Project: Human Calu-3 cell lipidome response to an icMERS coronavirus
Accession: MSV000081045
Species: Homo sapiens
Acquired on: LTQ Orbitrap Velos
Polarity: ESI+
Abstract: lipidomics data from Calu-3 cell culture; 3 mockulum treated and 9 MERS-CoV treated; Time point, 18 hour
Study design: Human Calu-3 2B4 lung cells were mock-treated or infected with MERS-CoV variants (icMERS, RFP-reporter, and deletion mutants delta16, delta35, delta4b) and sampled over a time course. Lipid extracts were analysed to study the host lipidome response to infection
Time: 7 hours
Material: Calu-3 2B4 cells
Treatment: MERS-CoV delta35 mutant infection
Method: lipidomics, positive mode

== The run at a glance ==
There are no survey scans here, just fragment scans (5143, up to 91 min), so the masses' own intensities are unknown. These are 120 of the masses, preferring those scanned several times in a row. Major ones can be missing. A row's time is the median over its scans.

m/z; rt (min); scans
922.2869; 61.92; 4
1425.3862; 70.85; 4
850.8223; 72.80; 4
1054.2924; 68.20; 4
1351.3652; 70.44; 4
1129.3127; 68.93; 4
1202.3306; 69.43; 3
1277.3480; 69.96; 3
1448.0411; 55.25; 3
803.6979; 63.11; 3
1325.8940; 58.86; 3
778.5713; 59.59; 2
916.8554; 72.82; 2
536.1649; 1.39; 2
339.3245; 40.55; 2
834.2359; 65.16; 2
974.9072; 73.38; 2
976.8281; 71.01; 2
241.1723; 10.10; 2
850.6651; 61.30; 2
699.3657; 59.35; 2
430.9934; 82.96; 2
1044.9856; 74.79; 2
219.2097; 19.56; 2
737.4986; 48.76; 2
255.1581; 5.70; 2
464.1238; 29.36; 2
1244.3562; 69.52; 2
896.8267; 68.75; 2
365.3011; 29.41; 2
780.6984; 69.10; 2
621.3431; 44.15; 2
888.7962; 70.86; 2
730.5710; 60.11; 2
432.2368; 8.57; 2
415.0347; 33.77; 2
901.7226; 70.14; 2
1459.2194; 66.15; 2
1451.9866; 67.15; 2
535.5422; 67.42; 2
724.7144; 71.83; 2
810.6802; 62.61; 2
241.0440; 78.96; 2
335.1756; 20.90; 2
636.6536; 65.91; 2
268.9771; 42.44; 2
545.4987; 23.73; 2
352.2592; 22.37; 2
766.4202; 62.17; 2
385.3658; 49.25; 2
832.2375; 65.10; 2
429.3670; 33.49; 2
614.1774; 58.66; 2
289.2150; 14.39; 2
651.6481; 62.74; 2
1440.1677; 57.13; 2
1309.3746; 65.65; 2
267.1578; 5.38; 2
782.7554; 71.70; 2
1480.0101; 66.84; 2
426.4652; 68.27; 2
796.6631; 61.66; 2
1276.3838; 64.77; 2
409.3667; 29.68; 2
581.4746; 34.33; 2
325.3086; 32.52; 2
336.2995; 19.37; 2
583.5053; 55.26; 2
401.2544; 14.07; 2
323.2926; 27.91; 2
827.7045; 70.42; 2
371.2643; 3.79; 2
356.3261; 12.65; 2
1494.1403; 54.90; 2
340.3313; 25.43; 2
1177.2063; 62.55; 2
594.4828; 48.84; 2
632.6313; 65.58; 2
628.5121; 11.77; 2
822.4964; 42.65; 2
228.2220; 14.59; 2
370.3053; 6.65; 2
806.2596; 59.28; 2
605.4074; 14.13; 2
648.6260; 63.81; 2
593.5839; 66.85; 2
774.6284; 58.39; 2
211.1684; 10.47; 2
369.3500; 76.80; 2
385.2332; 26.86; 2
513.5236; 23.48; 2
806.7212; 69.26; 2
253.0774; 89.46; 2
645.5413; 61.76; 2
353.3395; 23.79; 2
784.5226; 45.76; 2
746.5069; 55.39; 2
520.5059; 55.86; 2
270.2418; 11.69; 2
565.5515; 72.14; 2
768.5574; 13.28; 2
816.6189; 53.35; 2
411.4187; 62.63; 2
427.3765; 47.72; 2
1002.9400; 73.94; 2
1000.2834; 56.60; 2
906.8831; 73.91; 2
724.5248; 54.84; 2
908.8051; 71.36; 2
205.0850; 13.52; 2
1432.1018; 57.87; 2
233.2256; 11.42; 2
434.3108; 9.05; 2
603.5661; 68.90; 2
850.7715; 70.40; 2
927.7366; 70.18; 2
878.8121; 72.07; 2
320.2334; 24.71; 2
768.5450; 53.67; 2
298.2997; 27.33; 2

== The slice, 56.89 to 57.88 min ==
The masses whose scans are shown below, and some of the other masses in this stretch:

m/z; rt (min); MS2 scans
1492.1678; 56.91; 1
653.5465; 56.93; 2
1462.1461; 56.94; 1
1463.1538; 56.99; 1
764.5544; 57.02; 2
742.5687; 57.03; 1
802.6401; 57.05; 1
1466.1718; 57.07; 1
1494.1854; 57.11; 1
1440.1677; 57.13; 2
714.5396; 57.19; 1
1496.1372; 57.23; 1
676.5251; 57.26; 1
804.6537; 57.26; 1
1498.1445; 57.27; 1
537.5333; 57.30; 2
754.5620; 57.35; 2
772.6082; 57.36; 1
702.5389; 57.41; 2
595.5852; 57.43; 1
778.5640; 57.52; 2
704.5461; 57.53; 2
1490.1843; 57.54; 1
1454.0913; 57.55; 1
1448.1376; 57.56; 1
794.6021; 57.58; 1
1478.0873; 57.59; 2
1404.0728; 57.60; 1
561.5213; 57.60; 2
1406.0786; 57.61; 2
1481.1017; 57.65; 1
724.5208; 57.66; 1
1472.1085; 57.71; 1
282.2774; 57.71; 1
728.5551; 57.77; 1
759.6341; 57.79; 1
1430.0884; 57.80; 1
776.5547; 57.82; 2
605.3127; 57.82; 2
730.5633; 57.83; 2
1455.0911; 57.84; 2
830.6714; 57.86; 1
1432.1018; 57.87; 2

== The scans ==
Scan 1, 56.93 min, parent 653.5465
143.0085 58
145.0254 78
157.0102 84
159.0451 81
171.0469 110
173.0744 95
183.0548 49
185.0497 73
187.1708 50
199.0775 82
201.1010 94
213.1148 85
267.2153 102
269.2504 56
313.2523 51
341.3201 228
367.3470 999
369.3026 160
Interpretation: Composition C43H73O4+; not identified further. A better scan would help confirm this. Some main peaks are unassigned, so the spectrum may be mixed.

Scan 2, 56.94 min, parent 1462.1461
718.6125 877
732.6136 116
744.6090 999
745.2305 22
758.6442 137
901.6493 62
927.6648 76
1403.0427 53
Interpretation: Best ion formula, uncertain: C80H164N2NaO14P2+. This ion alone may not settle the call. Some main peaks are unassigned, so the spectrum may be mixed.

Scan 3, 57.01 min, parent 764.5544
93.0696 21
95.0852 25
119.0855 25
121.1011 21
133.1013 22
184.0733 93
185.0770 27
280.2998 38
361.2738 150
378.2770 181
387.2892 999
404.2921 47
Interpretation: Composition C44H79NO7P+; not identified further. Class: Glycerophospholipids.
Fragment ions: 184.0733 = C5H15NO4P+; 361.2738 = C23H37O3+; 378.2770 = C19H41NO4P+; 387.2892 = C25H39O3+; 404.2921 = C21H43NO4P+

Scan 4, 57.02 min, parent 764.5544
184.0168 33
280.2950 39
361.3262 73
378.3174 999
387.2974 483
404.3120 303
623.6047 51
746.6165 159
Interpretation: Composition C44H79NO7P+; not identified further. A better scan would help confirm this.

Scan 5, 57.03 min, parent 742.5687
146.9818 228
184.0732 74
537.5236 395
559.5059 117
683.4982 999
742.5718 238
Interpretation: C40H82NNaO7P+; most likely C40H82NO7P as [M+Na]+. No structure assigned. Class: Glycerophospholipids.
Fragment ions: 146.9818 = C2H5NaO4P+; 537.5236 = C35H69O3+; 683.4982 = C37H73NaO7P+ (C3H9N lost); 742.5718 = C40H82NNaO7P+ (precursor)

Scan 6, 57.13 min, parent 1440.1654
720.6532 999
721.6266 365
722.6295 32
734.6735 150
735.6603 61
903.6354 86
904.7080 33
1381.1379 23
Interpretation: Best ion formula, uncertain: C80H165N2O14P2+. This ion alone may not settle the call. Some main peaks are unassigned, so the spectrum may be mixed.

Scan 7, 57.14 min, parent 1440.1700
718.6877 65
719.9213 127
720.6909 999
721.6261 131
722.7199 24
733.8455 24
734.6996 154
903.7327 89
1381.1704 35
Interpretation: Composition C80H165N2O14P2+; not identified further. This ion alone may not settle the call. Some main peaks are unassigned, so the spectrum may be mixed.

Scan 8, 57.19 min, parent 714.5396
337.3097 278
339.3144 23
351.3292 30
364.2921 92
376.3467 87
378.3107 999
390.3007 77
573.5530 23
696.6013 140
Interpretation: Composition C40H77NO7P+; not identified further. A better scan would help confirm this.

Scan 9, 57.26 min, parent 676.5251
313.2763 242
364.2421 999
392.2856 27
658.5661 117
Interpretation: Composition C37H75NO7P+; not identified further. A better scan would help confirm this.

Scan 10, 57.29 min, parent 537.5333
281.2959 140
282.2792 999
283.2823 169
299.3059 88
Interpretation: Tentatively N-[2-(hexadecanoylamino)ethyl]hexadecanamide, CCCCCCCCCCCCCCCC(=O)NCCNC(=O)CCCCCCCCCCCCCCC or a related isomer (C34H68N2O2, [M+H]+). Class: Fatty Acyls.
Fragment ions: 281.2959 = C18H37N2+; 282.2792 = C18H36NO+; 299.3059 = C18H39N2O+

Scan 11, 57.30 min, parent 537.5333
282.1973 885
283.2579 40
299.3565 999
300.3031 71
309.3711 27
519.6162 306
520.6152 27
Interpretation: Composition C34H69N2O2+; not identified further. A better scan would help confirm this.

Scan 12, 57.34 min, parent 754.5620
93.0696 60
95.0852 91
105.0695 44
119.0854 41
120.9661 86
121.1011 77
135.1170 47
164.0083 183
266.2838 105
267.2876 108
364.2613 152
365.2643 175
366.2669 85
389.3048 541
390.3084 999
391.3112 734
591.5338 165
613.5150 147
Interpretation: Small ions: 121.1011 C9H13+, 95.0852 C7H11+, 93.0696 C7H9+. Formula: undetermined. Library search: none.

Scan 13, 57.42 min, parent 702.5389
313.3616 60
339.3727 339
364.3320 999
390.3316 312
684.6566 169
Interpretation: Composition C39H77NO7P+; not identified further. Class: Glycerophospholipids. A better scan would help confirm this.

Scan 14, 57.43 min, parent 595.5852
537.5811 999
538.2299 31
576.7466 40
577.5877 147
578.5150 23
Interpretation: Likely inorganic or metal-containing ion.

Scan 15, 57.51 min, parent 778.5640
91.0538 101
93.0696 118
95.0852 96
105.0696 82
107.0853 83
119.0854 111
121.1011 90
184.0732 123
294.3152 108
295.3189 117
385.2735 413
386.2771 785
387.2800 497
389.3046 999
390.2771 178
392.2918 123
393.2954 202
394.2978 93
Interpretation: Small ions: 121.1011 C9H13+, 119.0854 C9H11+, 107.0853 C8H11+, 105.0696 C8H9+, 95.0852 C7H11+, 93.0696 C7H9+, 91.0538 C7H7+. Formula: undetermined. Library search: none.

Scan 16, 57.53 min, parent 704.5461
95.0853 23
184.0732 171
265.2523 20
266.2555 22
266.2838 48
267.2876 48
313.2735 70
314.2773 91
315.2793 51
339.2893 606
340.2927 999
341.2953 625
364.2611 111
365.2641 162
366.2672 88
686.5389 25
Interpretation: Best ion formula, uncertain: C39H77NO7P+. Class: Glycerophospholipids. The selected precursor is its M+2 isotope peak.

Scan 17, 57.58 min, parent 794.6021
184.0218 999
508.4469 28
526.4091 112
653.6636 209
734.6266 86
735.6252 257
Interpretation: Best ion formula, uncertain: C46H85NO7P+. A better scan would help confirm this. Some main peaks are unassigned, so the spectrum may be mixed.

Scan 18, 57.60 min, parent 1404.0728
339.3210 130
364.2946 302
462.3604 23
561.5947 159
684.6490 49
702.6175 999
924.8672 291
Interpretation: Best ion formula, uncertain: C78H153N2O14P2+. This ion alone may not settle the call. Some main peaks are unassigned, so the spectrum may be mixed.

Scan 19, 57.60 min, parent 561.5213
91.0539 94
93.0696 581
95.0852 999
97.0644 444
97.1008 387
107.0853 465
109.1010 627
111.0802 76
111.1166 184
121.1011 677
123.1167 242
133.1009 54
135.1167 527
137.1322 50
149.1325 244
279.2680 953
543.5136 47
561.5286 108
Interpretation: Best ion formula, uncertain: C37H69O3+.
Fragment ions: 91.0539 = C7H7+; 93.0696 = C7H9+; 95.0852 = C7H11+; 97.0644 = C6H9O+; 97.1008 = C7H13+; 107.0853 = C8H11+; 109.1010 = C8H13+; 111.0802 = C7H11O+; 111.1166 = C8H15+; 121.1011 = C9H13+; 123.1167 = C9H15+; 133.1009 = C10H13+; 135.1167 = C10H15+; 137.1322 = C10H17+; 149.1325 = C11H17+; 279.2680 = C19H35O+; 543.5136 = C37H67O2+ (H2O lost); 561.5286 = C37H69O3+ (precursor)

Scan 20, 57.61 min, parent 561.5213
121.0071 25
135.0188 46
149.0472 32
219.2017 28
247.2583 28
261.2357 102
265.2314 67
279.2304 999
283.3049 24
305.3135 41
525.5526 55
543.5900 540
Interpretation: Best ion formula, uncertain: C37H69O3+. A better scan would help confirm this.

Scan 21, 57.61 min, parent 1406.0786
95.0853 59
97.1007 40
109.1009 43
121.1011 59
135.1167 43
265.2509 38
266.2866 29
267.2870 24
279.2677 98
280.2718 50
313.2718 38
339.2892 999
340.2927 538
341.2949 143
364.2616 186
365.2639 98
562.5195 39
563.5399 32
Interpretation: Small ions: 121.1011 C9H13+, 95.0853 C7H11+. Formula: undetermined. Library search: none.

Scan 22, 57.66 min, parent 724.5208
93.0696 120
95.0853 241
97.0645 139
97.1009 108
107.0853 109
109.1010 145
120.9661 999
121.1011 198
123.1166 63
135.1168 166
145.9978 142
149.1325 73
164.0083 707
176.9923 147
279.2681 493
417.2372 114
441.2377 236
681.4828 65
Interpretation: Composition C39H76NNaO7P+; not identified further. Class: Glycerophospholipids.
Fragment ions: 93.0696 = C7H9+; 95.0853 = C7H11+; 97.0645 = C6H9O+; 97.1009 = C7H13+; 107.0853 = C8H11+; 109.1010 = C8H13+; 121.1011 = C9H13+; 123.1166 = C9H15+; 135.1168 = C10H15+; 145.9978 = C2H6NNaO3P+; 149.1325 = C11H17+; 164.0083 = C2H8NNaO4P+; 176.9923 = C3H7NaO5P+; 279.2681 = C19H35O+; 417.2372 = C19H39NaO6P+; 441.2377 = C21H39NaO6P+; 681.4828 = C37H71NaO7P+ (C2H5N lost)

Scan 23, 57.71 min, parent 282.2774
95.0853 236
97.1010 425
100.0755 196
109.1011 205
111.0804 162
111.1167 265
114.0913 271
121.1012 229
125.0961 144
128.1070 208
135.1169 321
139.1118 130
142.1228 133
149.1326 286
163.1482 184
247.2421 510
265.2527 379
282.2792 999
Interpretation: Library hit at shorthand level: FA 18:1 amide | C18H35NO | [M+H]+. Double-bond position and branching are not determined. Class: fatty acid amide.
Fragment ions: 95.0853 = C7H11+ (C11H25NO lost); 97.1010 = C7H13+ (C11H23NO lost); 100.0755 = C5H10NO+ (C13H26 lost); 109.1011 = C8H13+ (C10H23NO lost); 111.0804 = C7H11O+ (C11H25N lost); 111.1167 = C8H15+ (C10H21NO lost); 114.0913 = C6H12NO+ (C12H24 lost); 121.1012 = C9H13+; 125.0961 = C8H13O+ (C10H23N lost); 128.1070 = C7H14NO+ (C11H22 lost); 135.1169 = C10H15+; 139.1118 = C9H15O+ (C9H21N lost); 142.1228 = C8H16NO+ (C10H20 lost); 149.1326 = C11H17+; 247.2421 = C18H31+ (H2O + NH3 lost); 265.2527 = C18H33O+ (NH3 lost); 282.2792 = C18H36NO+ (precursor)

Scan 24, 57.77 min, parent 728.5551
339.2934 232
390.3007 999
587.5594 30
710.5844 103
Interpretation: A weak lead: PE 36:1, C41H80NO8P, [M+H-H2O]+. A better scan would help confirm this.
Fragment ions: 339.2934 = C24H37N+•; 390.3007 = C24H40NO3+

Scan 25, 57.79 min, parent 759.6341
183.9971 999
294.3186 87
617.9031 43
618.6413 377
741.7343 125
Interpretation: Best ion formula, uncertain: C43H88N2O6P+. A better scan would help confirm this. Some main peaks are unassigned, so the spectrum may be mixed.

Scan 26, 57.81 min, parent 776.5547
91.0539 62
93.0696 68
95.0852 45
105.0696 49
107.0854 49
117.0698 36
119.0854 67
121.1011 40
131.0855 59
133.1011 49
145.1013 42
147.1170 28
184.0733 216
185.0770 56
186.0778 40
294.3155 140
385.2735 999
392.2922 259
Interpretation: Composition C45H79NO7P+; not identified further. Class: Glycerophospholipids.
Fragment ions: 91.0539 = C7H7+; 93.0696 = C7H9+; 95.0852 = C7H11+; 105.0696 = C8H9+; 107.0854 = C8H11+; 119.0854 = C9H11+; 131.0855 = C10H11+; 133.1011 = C10H13+; 145.1013 = C11H13+; 184.0733 = C5H15NO4P+; 294.3155 = C20H40N+; 385.2735 = C25H37O3+; 392.2922 = C20H43NO4P+

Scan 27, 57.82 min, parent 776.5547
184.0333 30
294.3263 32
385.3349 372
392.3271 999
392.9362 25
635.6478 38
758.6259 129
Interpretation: A weak lead: PE 40:5, C45H80NO8P, [M+H-H2O]+. A better scan would help confirm this.
Fragment ions: 385.3349 = C26H43NO+•; 392.3271 = C21H47NO3P+

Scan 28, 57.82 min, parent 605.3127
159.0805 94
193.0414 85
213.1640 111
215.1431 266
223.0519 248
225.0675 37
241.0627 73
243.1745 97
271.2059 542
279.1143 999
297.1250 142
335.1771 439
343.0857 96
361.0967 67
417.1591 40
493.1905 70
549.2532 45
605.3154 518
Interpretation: Putatively Bis (2,4-di-tert-butylphenyl) pentaerythritol diphosphite (C33H50O6P2, [M+H]+): CC(C)(C)c1ccc(OP2OCC3(CO2)COP(Oc2ccc(C(C)(C)C)cc2C(C)(C)C)OC3)c(C(C)(C)C)c1.
Fragment ions: 159.0805 = C11H11O+; 213.1640 = C16H21+; 215.1431 = C15H19O+; 223.0519 = C11H12O3P+; 243.1745 = C17H23O+; 271.2059 = C19H27O+; 279.1143 = C15H20O3P+; 335.1771 = C19H28O3P+; 605.3154 = C33H51O6P2+ (precursor)

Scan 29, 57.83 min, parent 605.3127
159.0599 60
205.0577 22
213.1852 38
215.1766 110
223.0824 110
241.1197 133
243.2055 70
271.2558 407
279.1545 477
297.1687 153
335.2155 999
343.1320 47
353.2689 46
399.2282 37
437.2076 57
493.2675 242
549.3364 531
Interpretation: Composition C33H51O6P2+; not identified further. A better scan would help confirm this.

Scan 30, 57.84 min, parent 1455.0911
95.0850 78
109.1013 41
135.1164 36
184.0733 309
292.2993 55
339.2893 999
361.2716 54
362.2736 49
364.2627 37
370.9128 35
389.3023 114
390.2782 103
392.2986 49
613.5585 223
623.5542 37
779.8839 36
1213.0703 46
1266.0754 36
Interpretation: Best ion formula, uncertain: C79H158NO17P2+.
Fragment ions: 95.0850 = C7H11+; 109.1013 = C8H13+; 184.0733 = C5H15NO4P+; 292.2993 = C20H38N+; 339.2893 = C21H39O3+

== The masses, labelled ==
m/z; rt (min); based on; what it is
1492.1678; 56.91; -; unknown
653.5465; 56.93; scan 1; probably C43H73O4+ (the spectrum may be mixed)
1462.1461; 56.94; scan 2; tentatively C80H164N2NaO14P2+ (the spectrum may be mixed)
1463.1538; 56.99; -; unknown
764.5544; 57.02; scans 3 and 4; C44H79NO7P+
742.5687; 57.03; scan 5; probably C40H82NO7P [M+Na]+
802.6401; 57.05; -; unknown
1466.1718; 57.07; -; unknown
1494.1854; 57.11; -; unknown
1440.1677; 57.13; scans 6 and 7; tentatively C80H165N2O14P2+ (the spectrum may be mixed)
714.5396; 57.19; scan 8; probably C40H77NO7P+
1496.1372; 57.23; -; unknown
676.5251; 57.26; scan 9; probably C37H75NO7P+
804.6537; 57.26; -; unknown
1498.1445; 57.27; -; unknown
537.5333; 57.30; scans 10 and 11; tentatively N-[2-(hexadecanoylamino)ethyl]hexadecanamide or an isomer, C34H68N2O2 [M+H]+, usually a lab contaminant
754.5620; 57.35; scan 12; unknown
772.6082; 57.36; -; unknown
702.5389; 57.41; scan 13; probably C39H77NO7P+
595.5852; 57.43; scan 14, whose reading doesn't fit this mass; unknown
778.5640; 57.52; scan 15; unknown
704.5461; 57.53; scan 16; perhaps an isotope peak of C39H77NO7P+
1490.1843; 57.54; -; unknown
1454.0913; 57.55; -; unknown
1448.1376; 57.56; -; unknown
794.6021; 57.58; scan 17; tentatively C46H85NO7P+ (the spectrum may be mixed)
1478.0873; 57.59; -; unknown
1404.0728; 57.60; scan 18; tentatively C78H153N2O14P2+ (the spectrum may be mixed)
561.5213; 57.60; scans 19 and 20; tentatively C37H69O3+
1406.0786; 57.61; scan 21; unknown
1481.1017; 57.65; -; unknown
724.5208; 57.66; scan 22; C39H76NNaO7P+
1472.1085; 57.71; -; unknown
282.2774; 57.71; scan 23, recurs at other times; putatively FA 18:1 amide, C18H35NO [M+H]+, usually a lab contaminant (perhaps background, or a peak's tail)
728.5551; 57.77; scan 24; tentatively PE 36:1, C41H80NO8P [M+H-H2O]+
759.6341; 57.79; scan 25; tentatively C43H88N2O6P+ (the spectrum may be mixed)
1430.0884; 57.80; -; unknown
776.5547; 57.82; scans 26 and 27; tentatively PE 40:5, C45H80NO8P [M+H-H2O]+
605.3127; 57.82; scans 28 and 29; putatively Bis (2,4-di-tert-butylphenyl) pentaerythritol diphosphite, C33H50O6P2 [M+H]+, usually a lab contaminant
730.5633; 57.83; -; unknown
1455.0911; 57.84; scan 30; tentatively C79H158NO17P2+
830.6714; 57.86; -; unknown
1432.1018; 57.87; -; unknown